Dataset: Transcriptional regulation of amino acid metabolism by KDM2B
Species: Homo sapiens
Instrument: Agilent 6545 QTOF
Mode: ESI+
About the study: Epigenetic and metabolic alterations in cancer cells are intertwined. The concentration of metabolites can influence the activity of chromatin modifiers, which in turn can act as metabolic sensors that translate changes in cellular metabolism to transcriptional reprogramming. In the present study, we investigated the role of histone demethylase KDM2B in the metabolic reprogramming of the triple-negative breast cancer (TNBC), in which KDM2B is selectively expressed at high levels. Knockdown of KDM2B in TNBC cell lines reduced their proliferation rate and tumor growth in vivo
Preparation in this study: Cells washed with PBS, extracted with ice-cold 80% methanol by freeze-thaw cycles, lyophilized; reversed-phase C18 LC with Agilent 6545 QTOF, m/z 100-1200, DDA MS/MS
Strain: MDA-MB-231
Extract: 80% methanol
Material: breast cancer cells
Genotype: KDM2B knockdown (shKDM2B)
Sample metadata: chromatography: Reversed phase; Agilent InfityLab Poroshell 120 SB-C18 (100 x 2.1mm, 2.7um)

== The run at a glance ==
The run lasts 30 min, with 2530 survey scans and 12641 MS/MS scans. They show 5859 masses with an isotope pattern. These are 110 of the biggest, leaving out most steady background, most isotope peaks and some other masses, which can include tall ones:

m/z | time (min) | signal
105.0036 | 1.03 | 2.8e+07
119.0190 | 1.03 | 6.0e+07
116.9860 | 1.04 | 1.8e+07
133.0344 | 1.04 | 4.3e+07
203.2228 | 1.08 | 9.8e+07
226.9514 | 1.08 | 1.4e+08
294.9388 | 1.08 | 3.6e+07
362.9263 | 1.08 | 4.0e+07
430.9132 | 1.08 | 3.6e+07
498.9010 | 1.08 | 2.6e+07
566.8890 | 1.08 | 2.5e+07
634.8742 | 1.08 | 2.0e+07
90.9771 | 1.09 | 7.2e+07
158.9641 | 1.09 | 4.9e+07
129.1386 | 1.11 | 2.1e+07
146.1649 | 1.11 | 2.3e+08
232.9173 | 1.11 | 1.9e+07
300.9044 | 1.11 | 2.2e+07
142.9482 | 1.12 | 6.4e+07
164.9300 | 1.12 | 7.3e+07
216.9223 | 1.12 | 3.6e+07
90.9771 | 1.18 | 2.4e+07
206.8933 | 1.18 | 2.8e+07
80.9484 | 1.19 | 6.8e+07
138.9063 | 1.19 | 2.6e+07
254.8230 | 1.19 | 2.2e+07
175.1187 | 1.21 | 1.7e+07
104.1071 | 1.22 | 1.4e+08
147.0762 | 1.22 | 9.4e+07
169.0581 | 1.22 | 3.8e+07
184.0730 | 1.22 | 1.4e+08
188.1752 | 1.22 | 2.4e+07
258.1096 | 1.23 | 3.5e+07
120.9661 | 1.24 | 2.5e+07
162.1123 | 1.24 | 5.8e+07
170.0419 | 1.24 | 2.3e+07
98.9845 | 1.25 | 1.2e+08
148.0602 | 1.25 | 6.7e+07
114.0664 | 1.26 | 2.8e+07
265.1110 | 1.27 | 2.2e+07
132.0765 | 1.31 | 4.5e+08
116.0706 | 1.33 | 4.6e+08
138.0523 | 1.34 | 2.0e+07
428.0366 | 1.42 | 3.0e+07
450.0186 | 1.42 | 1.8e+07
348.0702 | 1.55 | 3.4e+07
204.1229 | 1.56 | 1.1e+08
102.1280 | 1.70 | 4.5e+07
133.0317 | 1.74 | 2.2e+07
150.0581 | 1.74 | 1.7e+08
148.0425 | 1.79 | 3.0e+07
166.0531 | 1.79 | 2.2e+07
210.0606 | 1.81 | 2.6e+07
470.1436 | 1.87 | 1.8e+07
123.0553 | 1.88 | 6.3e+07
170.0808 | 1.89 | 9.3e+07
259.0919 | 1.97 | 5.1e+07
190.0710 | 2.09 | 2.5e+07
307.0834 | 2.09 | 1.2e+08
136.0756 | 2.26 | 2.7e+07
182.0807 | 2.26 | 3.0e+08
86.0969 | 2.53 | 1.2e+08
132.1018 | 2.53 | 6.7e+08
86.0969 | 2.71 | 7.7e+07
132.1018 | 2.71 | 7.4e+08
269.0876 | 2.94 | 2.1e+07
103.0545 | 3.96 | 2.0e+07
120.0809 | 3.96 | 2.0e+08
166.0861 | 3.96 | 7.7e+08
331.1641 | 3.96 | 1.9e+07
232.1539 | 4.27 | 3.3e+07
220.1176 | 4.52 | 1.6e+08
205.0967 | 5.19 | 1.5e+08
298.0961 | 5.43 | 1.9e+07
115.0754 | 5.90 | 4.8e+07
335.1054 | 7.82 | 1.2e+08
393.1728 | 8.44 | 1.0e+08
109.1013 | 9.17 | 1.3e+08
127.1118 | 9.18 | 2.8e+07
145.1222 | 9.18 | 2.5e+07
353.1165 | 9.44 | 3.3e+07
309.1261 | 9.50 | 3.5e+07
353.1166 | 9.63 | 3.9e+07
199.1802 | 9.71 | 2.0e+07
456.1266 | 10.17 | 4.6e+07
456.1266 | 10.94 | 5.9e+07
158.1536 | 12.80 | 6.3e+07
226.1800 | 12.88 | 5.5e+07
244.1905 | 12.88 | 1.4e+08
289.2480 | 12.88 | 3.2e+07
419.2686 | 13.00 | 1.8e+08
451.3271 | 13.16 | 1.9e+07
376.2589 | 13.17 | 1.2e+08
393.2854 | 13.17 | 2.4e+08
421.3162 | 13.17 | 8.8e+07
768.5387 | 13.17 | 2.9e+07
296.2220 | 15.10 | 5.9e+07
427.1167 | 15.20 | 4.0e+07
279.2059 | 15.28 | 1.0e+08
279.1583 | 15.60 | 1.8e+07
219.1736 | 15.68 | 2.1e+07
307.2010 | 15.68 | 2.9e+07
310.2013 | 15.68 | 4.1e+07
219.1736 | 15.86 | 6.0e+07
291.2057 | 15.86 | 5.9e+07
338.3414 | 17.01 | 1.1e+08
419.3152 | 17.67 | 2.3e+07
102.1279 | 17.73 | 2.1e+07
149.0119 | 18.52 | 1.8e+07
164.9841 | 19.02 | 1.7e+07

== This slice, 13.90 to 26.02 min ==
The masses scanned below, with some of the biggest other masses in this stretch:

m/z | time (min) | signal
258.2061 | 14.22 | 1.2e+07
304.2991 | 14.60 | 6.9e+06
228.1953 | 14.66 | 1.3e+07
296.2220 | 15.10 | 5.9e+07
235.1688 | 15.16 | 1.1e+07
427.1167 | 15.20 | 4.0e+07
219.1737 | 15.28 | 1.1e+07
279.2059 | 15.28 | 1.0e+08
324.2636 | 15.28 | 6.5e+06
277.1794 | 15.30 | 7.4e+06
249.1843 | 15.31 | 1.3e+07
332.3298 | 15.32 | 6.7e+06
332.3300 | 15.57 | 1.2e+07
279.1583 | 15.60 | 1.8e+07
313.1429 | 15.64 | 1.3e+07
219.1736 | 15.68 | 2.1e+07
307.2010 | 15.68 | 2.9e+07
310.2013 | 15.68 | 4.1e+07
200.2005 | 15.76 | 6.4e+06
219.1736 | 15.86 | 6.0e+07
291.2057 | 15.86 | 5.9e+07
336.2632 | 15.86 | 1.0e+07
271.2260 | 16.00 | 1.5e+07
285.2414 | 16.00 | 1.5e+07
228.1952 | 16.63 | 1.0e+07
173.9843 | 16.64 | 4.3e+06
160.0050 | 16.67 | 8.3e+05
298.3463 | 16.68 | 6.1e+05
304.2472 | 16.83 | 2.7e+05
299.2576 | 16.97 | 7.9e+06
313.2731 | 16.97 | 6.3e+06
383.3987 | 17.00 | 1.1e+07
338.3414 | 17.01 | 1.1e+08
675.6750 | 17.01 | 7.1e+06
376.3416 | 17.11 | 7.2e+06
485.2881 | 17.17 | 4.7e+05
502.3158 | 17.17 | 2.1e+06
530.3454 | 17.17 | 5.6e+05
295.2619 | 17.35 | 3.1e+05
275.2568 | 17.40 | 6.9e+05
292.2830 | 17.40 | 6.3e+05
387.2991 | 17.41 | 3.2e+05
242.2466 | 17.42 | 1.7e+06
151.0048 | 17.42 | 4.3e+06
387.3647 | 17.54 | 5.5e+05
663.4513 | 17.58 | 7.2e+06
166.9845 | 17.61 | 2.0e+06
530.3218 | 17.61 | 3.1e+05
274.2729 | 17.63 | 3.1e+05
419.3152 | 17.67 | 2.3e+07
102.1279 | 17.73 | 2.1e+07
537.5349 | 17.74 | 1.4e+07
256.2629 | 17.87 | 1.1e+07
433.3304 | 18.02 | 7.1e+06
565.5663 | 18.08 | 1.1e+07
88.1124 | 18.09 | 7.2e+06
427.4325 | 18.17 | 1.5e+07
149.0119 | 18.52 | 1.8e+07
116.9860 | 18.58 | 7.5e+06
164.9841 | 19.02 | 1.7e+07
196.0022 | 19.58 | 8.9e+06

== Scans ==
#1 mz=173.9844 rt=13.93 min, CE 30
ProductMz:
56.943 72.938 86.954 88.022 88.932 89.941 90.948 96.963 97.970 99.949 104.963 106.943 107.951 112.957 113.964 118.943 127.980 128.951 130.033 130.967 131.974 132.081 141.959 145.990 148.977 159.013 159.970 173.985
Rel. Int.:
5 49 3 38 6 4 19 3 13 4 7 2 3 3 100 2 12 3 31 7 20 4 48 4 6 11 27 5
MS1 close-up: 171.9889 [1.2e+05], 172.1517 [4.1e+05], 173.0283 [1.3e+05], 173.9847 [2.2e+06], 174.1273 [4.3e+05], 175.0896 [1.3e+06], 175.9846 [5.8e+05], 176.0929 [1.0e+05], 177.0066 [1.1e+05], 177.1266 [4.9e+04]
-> Likely inorganic or metal-containing ion.

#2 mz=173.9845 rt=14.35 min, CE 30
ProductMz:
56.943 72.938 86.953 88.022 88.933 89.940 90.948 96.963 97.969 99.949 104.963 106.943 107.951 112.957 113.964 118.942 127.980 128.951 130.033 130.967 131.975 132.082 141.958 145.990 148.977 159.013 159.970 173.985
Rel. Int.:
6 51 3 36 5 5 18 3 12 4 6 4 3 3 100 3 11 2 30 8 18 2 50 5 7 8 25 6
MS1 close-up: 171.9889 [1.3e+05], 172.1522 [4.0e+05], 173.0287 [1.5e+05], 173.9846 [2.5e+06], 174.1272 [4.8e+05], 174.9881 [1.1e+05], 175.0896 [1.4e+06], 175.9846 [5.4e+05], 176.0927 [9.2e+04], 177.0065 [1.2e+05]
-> Likely inorganic or metal-containing ion.

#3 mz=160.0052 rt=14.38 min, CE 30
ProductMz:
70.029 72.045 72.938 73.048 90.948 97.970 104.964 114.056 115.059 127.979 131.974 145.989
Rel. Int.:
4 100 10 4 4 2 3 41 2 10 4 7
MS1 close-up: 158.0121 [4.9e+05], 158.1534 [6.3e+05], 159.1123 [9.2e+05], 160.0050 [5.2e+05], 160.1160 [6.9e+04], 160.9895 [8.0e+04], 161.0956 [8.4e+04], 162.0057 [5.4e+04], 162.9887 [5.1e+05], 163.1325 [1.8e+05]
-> Likely inorganic or metal-containing ion.

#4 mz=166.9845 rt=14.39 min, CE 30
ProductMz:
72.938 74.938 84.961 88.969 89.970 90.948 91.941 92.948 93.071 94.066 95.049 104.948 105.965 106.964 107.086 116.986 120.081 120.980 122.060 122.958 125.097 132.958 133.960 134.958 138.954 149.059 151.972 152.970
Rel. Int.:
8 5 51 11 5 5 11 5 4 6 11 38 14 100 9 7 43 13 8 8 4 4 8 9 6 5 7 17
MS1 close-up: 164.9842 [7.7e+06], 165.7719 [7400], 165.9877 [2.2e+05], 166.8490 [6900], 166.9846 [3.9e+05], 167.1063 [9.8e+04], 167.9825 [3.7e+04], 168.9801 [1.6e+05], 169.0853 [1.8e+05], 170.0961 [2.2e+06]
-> Likely inorganic or metal-containing ion.

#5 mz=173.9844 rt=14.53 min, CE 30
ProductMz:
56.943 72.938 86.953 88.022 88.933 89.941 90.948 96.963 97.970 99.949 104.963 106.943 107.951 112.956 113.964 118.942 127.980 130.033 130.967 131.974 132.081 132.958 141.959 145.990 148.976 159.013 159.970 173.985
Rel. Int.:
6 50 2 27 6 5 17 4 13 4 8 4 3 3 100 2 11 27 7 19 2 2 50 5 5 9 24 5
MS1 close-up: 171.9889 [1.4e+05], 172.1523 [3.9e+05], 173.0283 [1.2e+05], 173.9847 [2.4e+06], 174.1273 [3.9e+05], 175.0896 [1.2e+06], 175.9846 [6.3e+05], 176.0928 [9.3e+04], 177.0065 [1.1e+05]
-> Likely inorganic or metal-containing ion.

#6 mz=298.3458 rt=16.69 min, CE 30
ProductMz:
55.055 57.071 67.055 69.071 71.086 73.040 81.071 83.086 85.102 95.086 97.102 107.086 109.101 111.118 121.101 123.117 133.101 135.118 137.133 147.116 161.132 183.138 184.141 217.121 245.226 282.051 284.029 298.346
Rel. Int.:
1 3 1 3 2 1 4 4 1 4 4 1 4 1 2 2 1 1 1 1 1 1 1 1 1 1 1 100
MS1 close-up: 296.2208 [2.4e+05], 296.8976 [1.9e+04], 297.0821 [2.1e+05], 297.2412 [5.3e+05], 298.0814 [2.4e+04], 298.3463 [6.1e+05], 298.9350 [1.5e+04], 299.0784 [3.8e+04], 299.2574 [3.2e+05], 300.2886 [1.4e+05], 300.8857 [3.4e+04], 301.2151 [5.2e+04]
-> Candidate ion formulas, none certain: C20H44N+, score 0.64. If C20H44N+: assigned ions: 111.118 C8H15+, 97.102 C7H13+, 85.102 C6H13+, 83.086 C6H11+, 71.086 C5H11+, 69.071 C5H9+, 57.071 C4H9+, 55.055 C4H7+.

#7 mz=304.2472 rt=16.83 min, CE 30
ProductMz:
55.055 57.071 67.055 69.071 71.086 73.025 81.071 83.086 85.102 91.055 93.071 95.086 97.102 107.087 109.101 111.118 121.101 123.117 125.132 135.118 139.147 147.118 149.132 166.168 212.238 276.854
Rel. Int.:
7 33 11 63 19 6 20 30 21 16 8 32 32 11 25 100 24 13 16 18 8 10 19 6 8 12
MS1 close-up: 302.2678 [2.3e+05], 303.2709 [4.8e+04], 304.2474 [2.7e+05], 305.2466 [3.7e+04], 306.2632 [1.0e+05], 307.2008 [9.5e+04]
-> Tentative composition C16H34NO4+.
Assigned peaks:
m/z 55.055 C4H7+
m/z 57.071 C4H9+
m/z 67.055 C5H7+
m/z 69.071 C5H9+
m/z 71.086 C5H11+
m/z 81.071 C6H9+
m/z 83.086 C6H11+
m/z 85.102 C6H13+
m/z 91.055 C7H7+
m/z 93.071 C7H9+
m/z 95.086 C7H11+
m/z 97.102 C7H13+
m/z 109.101 C8H13+
m/z 111.118 C8H15+ loss of C8H19NO4
m/z 121.101 C9H13+
m/z 123.117 C9H15+
m/z 125.132 C9H17+ loss of C7H17NO4
m/z 135.118 C10H15+
m/z 147.118 C11H15+
m/z 212.238 C14H30N+ loss of C2H4O4

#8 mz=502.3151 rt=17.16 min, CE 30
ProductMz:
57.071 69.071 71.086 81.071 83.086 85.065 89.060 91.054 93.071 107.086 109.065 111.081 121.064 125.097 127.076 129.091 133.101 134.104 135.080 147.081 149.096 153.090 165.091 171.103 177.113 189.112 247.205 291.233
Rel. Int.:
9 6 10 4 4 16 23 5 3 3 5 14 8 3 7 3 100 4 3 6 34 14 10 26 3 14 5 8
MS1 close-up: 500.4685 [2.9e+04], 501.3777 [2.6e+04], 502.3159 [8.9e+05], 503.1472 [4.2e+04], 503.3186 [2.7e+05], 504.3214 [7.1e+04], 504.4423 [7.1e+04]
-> Tentatively CCCc1ccc(C2OC(C(O)CO)C3OC(c4ccc(CCC)cc4)OC(CCC)C3O2)cc1 (C29H40O6, [M+NH4]+).
Assigned peaks:
m/z 57.071 C4H9+
m/z 69.071 C5H9+
m/z 71.086 C5H11+
m/z 81.071 C6H9+
m/z 85.065 C5H9O+
m/z 91.054 C7H7+
m/z 109.065 C7H9O+
m/z 111.081 C7H11O+
m/z 121.064 C8H9O+
m/z 127.076 C7H11O2+
m/z 133.101 C10H13+
m/z 147.081 C10H11O+
m/z 149.096 C10H13O+
m/z 165.091 C10H13O2+
m/z 171.103 C9H15O3+
m/z 189.112 C9H17O4+
m/z 291.233 C19H31O2+
Structure candidates for C29H40O6 [M+NH4]+, most likely first:
CCCc1ccc(C2OC(C(O)CO)C3OC(c4ccc(CCC)cc4)OC(CCC)C3O2)cc1, p=57%
none of these, p=43%

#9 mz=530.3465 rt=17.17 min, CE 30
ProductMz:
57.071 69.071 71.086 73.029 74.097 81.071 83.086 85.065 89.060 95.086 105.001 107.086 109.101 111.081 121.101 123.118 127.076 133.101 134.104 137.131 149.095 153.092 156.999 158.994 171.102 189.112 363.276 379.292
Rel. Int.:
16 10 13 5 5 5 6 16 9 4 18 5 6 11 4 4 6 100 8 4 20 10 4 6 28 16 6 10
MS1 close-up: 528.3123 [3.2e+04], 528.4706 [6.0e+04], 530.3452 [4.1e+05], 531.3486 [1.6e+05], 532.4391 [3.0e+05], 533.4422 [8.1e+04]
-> Ion C31H48NO6+, likely [M+NH4]+ of C31H44O6; structure open. Likely class: Benzene and substituted derivatives.
Assigned peaks:
m/z 57.071 C4H9+
m/z 69.071 C5H9+
m/z 71.086 C5H11+
m/z 73.029 C3H5O2+
m/z 81.071 C6H9+
m/z 83.086 C6H11+
m/z 85.065 C5H9O+
m/z 95.086 C7H11+
m/z 107.086 C8H11+
m/z 109.101 C8H13+
m/z 111.081 C7H11O+
m/z 123.118 C9H15+
m/z 127.076 C7H11O2+
m/z 133.101 C10H13+
m/z 153.092 C9H13O2+
m/z 158.994 C5H3O6+
m/z 171.102 C9H15O3+
m/z 189.112 C9H17O4+
m/z 363.276 C19H39O6+ loss of C12H9N

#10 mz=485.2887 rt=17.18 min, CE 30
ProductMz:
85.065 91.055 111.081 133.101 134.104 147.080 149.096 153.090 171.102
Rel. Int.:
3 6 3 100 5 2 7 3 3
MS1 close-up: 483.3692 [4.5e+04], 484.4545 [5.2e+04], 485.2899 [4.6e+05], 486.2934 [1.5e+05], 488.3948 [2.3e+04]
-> Elutes with scan 8, and the two masses fit one molecule, C29H40O6, as [M+NH4]+ there and [M+H]+ here. Level 3: C29H40O6 | [M+H]+ | CCCc1ccc(C2OC(C(O)CO)C3OC(c4ccc(CCC)cc4)OC(CCC)C3O2)cc1 or isomer. Class: Benzenoids / Benzene and substituted derivatives.
Assigned peaks:
m/z 91.055 C7H7+
m/z 111.081 C7H11O+
m/z 133.101 C10H13+
m/z 147.080 C10H11O+

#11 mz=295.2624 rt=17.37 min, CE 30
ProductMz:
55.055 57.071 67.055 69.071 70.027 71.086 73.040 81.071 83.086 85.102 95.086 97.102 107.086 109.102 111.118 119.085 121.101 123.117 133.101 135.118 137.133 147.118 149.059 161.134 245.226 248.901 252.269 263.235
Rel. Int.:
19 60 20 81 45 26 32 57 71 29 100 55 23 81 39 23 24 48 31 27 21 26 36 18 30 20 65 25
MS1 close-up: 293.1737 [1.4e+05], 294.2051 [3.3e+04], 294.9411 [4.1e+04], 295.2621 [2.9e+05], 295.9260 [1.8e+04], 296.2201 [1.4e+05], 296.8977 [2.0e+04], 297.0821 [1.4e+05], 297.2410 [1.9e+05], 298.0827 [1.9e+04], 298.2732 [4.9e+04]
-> Tentatively the lipid FA 18:1;O methyl ester (C19H36O3, [M+H-H2O]+).
Assigned peaks:
m/z 55.055 C4H7+
m/z 57.071 C4H9+
m/z 67.055 C5H7+
m/z 69.071 C5H9+
m/z 71.086 C5H11+
m/z 81.071 C6H9+
m/z 83.086 C6H11+
m/z 85.102 C6H13+
m/z 95.086 C7H11+
m/z 97.102 C7H13+ loss of C12H22O2
m/z 107.086 C8H11+ loss of C11H24O2
m/z 109.102 C8H13+ loss of C11H22O2
m/z 111.118 C8H15+ loss of C11H20O2
m/z 119.085 C9H11+
m/z 121.101 C9H13+ loss of C10H22O2
m/z 123.117 C9H15+ loss of C10H20O2
m/z 133.101 C10H13+
m/z 135.118 C10H15+ loss of C9H20O2
m/z 137.133 C10H17+ loss of C9H18O2
m/z 147.118 C11H15+
m/z 161.134 C12H17+

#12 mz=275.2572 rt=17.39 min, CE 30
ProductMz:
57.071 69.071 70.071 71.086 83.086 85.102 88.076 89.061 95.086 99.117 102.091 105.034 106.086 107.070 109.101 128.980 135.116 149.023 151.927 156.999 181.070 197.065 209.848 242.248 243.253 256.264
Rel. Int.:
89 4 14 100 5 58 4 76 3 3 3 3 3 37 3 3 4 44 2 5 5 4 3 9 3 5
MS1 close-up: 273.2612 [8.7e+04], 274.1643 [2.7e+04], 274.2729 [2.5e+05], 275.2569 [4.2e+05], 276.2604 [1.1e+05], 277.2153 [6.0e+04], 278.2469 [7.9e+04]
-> [M+H]+ of C16H34O3; probably 2-(2-dodecoxyethoxy)ethanol, CCCCCCCCCCCCOCCOCCO or a near isomer. Likely class: Organooxygen compounds.
Assigned peaks:
m/z 57.071 C4H9+
m/z 71.086 C5H11+
m/z 83.086 C6H11+
m/z 85.102 C6H13+ loss of C10H22O3
m/z 107.070 C4H11O3+ loss of C12H24

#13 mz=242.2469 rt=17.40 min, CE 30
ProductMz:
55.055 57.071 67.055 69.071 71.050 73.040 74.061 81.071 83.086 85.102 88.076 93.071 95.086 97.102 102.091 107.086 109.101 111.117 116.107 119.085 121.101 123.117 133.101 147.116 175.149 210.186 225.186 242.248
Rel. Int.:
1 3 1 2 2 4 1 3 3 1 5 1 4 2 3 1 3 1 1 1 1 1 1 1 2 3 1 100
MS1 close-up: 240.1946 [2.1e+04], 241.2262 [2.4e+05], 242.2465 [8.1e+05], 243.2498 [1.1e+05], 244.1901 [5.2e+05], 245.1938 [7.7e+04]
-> Ion C15H32NO+, likely [M+H]+ of C15H31NO; structure open.
Assigned peaks:
m/z 55.055 C4H7+ loss of C11H25NO
m/z 57.071 C4H9+ loss of C11H23NO
m/z 67.055 C5H7+
m/z 69.071 C5H9+ loss of C10H23NO
m/z 71.050 C4H7O+ loss of C11H25N
m/z 74.061 C3H8NO+ loss of C12H24
m/z 81.071 C6H9+
m/z 83.086 C6H11+ loss of C9H21NO
m/z 85.102 C6H13+ loss of C9H19NO
m/z 88.076 C4H10NO+ loss of C11H22
m/z 93.071 C7H9+
m/z 95.086 C7H11+
m/z 97.102 C7H13+ loss of C8H19NO
m/z 102.091 C5H12NO+ loss of C10H20
m/z 107.086 C8H11+
m/z 109.101 C8H13+
m/z 111.117 C8H15+ loss of C7H17NO
m/z 116.107 C6H14NO+ loss of C9H18
m/z 121.101 C9H13+
m/z 123.117 C9H15+
m/z 242.248 C15H32NO+ (precursor)
Structure candidates for C15H31NO [M+H]+, most likely first:
Pentadecanamide, CCCCCCCCCCCCCCC(N)=O, p=17%
none of these, p=83%

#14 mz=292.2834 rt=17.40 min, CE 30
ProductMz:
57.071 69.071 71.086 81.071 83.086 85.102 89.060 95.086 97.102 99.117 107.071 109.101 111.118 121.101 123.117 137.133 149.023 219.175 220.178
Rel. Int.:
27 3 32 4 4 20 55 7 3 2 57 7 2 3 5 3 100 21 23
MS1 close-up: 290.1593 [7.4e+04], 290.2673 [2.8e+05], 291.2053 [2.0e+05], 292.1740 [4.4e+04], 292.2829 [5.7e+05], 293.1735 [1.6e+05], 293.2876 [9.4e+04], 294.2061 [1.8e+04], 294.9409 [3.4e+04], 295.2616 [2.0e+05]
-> Comes out with scan 12, and the two masses fit one molecule, C16H34O3, as [M+H]+ there and [M+NH4]+ here. So this ion is probably C16H38NO3+.
Assigned peaks:
m/z 57.071 C4H9+
m/z 71.086 C5H11+
m/z 81.071 C6H9+
m/z 85.102 C6H13+
m/z 95.086 C7H11+
m/z 107.071 C4H11O3+ loss of C12H27N
m/z 109.101 C8H13+
m/z 123.117 C9H15+
Structure candidates for C16H34O3 [M+NH4]+, most likely first:
2-(2-dodecoxyethoxy)ethanol, CCCCCCCCCCCCOCCOCCO, p=14%
2-[2-(9-methylundecoxy)ethoxy]ethanol, CCC(C)CCCCCCCCOCCOCCO, p=3%
none of these, p=83%

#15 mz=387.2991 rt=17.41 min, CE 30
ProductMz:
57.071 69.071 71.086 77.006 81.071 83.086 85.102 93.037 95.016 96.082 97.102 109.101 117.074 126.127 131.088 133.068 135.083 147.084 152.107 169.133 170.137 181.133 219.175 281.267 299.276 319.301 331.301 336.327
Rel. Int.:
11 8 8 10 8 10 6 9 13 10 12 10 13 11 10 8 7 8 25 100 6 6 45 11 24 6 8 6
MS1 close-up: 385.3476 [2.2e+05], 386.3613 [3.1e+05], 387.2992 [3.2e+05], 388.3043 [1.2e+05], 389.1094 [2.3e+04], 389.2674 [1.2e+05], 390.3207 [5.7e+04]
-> Low-mass fragments fit 109.101 C8H13+, 97.102 C7H13+, 96.082 C6H10N+, 85.102 C6H13+, 83.086 C6H11+, 81.071 C6H9+, 71.086 C5H11+, 69.071 C5H9+.

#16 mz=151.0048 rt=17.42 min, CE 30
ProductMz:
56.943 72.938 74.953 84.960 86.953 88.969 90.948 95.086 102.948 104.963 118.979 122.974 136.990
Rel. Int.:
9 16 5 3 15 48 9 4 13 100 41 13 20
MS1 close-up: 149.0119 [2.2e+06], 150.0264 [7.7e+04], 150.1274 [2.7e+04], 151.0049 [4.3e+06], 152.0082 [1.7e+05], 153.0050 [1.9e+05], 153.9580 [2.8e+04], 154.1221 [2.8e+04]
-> Likely inorganic or metal-containing ion.

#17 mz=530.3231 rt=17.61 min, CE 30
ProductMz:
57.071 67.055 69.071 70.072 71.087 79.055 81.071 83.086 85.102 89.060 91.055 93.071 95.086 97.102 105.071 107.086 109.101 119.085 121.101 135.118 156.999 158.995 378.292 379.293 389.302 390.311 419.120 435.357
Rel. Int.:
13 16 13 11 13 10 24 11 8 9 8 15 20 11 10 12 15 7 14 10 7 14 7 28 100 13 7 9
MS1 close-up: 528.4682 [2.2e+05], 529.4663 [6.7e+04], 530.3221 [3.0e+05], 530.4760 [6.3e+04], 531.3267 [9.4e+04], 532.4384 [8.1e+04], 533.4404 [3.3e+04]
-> Ion formula C27H49NO7P+; adduct and structure open. Likely class: Glycerophospholipids.
Assigned peaks:
m/z 57.071 C4H9+
m/z 67.055 C5H7+
m/z 69.071 C5H9+
m/z 71.087 C5H11+
m/z 79.055 C6H7+
m/z 81.071 C6H9+
m/z 83.086 C6H11+
m/z 85.102 C6H13+
m/z 91.055 C7H7+
m/z 93.071 C7H9+
m/z 95.086 C7H11+
m/z 97.102 C7H13+
m/z 105.071 C8H9+
m/z 107.086 C8H11+
m/z 109.101 C8H13+
m/z 119.085 C9H11+
m/z 121.101 C9H13+
m/z 135.118 C10H15+

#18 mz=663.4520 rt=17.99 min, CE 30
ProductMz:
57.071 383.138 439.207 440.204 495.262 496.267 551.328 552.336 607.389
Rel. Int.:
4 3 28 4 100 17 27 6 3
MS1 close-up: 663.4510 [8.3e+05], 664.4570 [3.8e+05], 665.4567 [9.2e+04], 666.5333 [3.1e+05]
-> Tentative composition C42H64O4P+. The call may need more than this one scan.

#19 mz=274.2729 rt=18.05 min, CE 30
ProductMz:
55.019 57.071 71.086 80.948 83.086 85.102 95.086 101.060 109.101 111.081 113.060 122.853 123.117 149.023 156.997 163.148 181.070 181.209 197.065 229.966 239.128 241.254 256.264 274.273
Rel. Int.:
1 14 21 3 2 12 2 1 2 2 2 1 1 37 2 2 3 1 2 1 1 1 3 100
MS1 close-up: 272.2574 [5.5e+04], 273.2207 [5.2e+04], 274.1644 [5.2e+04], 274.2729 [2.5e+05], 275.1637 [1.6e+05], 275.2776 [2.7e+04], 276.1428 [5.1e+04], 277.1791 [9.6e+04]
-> Low-mass fragments fit 85.102 C6H13+, 57.071 C4H9+.

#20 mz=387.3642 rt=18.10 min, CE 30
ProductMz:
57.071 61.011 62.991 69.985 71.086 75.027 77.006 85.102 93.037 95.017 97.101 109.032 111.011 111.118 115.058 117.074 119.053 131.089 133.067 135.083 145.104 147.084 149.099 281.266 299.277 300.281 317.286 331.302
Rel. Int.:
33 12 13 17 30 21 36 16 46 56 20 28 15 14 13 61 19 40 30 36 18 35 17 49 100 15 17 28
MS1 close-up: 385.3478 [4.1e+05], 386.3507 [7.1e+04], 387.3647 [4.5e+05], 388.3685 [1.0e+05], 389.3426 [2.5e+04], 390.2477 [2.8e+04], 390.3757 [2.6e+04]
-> Low-mass fragments fit 111.118 C8H15+, 97.101 C7H13+, 85.102 C6H13+, 71.086 C5H11+.

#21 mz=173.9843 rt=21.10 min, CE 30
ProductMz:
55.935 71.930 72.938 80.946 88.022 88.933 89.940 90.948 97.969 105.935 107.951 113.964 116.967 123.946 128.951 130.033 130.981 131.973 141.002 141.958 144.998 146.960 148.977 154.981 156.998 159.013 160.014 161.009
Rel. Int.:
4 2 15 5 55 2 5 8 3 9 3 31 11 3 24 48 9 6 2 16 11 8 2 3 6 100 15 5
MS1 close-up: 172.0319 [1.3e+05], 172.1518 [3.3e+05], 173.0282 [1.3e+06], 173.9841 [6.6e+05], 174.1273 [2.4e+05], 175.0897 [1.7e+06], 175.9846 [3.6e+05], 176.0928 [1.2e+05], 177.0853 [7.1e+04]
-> Likely inorganic or metal-containing ion.

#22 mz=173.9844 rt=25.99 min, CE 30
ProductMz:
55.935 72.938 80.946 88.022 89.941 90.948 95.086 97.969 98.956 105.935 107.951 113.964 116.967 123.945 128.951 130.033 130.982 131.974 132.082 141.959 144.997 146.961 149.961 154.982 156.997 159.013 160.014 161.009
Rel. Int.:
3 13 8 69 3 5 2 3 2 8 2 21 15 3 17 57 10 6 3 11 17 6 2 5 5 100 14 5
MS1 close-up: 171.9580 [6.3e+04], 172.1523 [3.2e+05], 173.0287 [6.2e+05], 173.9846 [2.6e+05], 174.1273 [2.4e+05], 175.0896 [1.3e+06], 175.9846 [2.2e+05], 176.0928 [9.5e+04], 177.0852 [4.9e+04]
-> Likely inorganic or metal-containing ion.

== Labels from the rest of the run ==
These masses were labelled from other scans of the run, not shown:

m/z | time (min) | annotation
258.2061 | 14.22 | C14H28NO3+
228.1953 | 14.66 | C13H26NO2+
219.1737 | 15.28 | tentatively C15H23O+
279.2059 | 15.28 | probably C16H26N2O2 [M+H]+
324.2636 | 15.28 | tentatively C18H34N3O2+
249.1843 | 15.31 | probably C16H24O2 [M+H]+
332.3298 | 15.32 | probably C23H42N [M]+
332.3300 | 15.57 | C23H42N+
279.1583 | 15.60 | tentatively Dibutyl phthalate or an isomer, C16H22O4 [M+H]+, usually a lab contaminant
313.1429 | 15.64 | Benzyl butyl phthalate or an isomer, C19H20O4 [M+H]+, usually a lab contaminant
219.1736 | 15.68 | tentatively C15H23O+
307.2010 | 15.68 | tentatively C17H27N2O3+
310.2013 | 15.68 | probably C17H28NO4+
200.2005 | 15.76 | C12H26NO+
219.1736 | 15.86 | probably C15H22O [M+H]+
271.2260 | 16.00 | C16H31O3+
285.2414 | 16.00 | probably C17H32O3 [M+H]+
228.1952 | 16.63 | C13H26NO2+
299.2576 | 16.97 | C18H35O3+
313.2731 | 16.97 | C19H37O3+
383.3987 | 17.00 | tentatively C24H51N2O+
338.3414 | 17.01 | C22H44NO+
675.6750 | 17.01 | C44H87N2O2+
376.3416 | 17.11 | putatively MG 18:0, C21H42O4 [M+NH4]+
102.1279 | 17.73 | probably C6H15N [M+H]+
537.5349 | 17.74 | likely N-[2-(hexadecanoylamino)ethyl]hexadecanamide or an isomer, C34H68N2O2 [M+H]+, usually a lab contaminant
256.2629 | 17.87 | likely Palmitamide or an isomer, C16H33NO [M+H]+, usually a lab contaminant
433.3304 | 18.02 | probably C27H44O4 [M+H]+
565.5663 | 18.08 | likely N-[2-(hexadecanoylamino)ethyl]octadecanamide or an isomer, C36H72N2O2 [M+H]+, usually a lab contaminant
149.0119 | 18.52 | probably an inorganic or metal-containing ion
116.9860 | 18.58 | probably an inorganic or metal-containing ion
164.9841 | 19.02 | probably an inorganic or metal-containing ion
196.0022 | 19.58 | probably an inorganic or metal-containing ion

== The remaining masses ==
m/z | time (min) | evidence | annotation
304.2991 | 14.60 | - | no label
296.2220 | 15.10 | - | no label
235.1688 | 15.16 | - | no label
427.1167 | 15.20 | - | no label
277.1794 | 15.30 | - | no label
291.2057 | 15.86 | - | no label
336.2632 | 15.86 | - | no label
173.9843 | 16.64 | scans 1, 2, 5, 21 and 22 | probably an inorganic or metal-containing ion
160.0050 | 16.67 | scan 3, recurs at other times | probably an inorganic or metal-containing ion (perhaps background, or a peak's tail)
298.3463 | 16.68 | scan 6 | no label
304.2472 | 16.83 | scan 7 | tentatively C16H34NO4+
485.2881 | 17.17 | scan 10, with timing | probably [M+H]+ of the molecule that gives 502.3158 (C29H40O6)
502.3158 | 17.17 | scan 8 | tentatively CCCc1ccc(C2OC(C(O)CO)C3OC(c4ccc(CCC)cc4)OC(CCC)C3O2)cc1, C29H40O6 [M+NH4]+
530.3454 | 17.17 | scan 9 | probably C31H44O6 [M+NH4]+
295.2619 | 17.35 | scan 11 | tentatively FA 18:1;O methyl ester, C19H36O3 [M+H-H2O]+
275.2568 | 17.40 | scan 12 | likely 2-(2-dodecoxyethoxy)ethanol or an isomer, C16H34O3 [M+H]+, usually a lab contaminant
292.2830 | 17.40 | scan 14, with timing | probably [M+NH4]+ of the molecule that gives 275.2568 (likely 2-(2-dodecoxyethoxy)ethanol or an isomer), usually a lab contaminant
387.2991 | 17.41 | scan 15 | no label
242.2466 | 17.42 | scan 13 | probably C15H31NO [M+H]+
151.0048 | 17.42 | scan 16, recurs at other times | probably an inorganic or metal-containing ion (perhaps background, or a peak's tail)
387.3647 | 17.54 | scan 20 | no label
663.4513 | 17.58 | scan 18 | tentatively C42H64O4P+
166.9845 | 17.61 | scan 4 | probably an inorganic or metal-containing ion
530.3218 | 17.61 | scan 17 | C27H49NO7P+
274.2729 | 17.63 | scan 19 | no label
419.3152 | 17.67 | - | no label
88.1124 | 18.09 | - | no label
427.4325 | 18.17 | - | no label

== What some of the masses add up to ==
- At 17.17 min, 2 masses probably come from one molecule, tentatively CCCc1ccc(C2OC(C(O)CO)C3OC(c4ccc(CCC)cc4)OC(CCC)C3O2)cc1 (C29H40O6): 502.3158 [M+NH4]+ and 485.2881 [M+H]+.
- At 17.40 min, 2 masses probably come from one molecule, likely 2-(2-dodecoxyethoxy)ethanol or an isomer (C16H34O3), usually a lab contaminant: 275.2568 [M+H]+ and 292.2830 [M+NH4]+.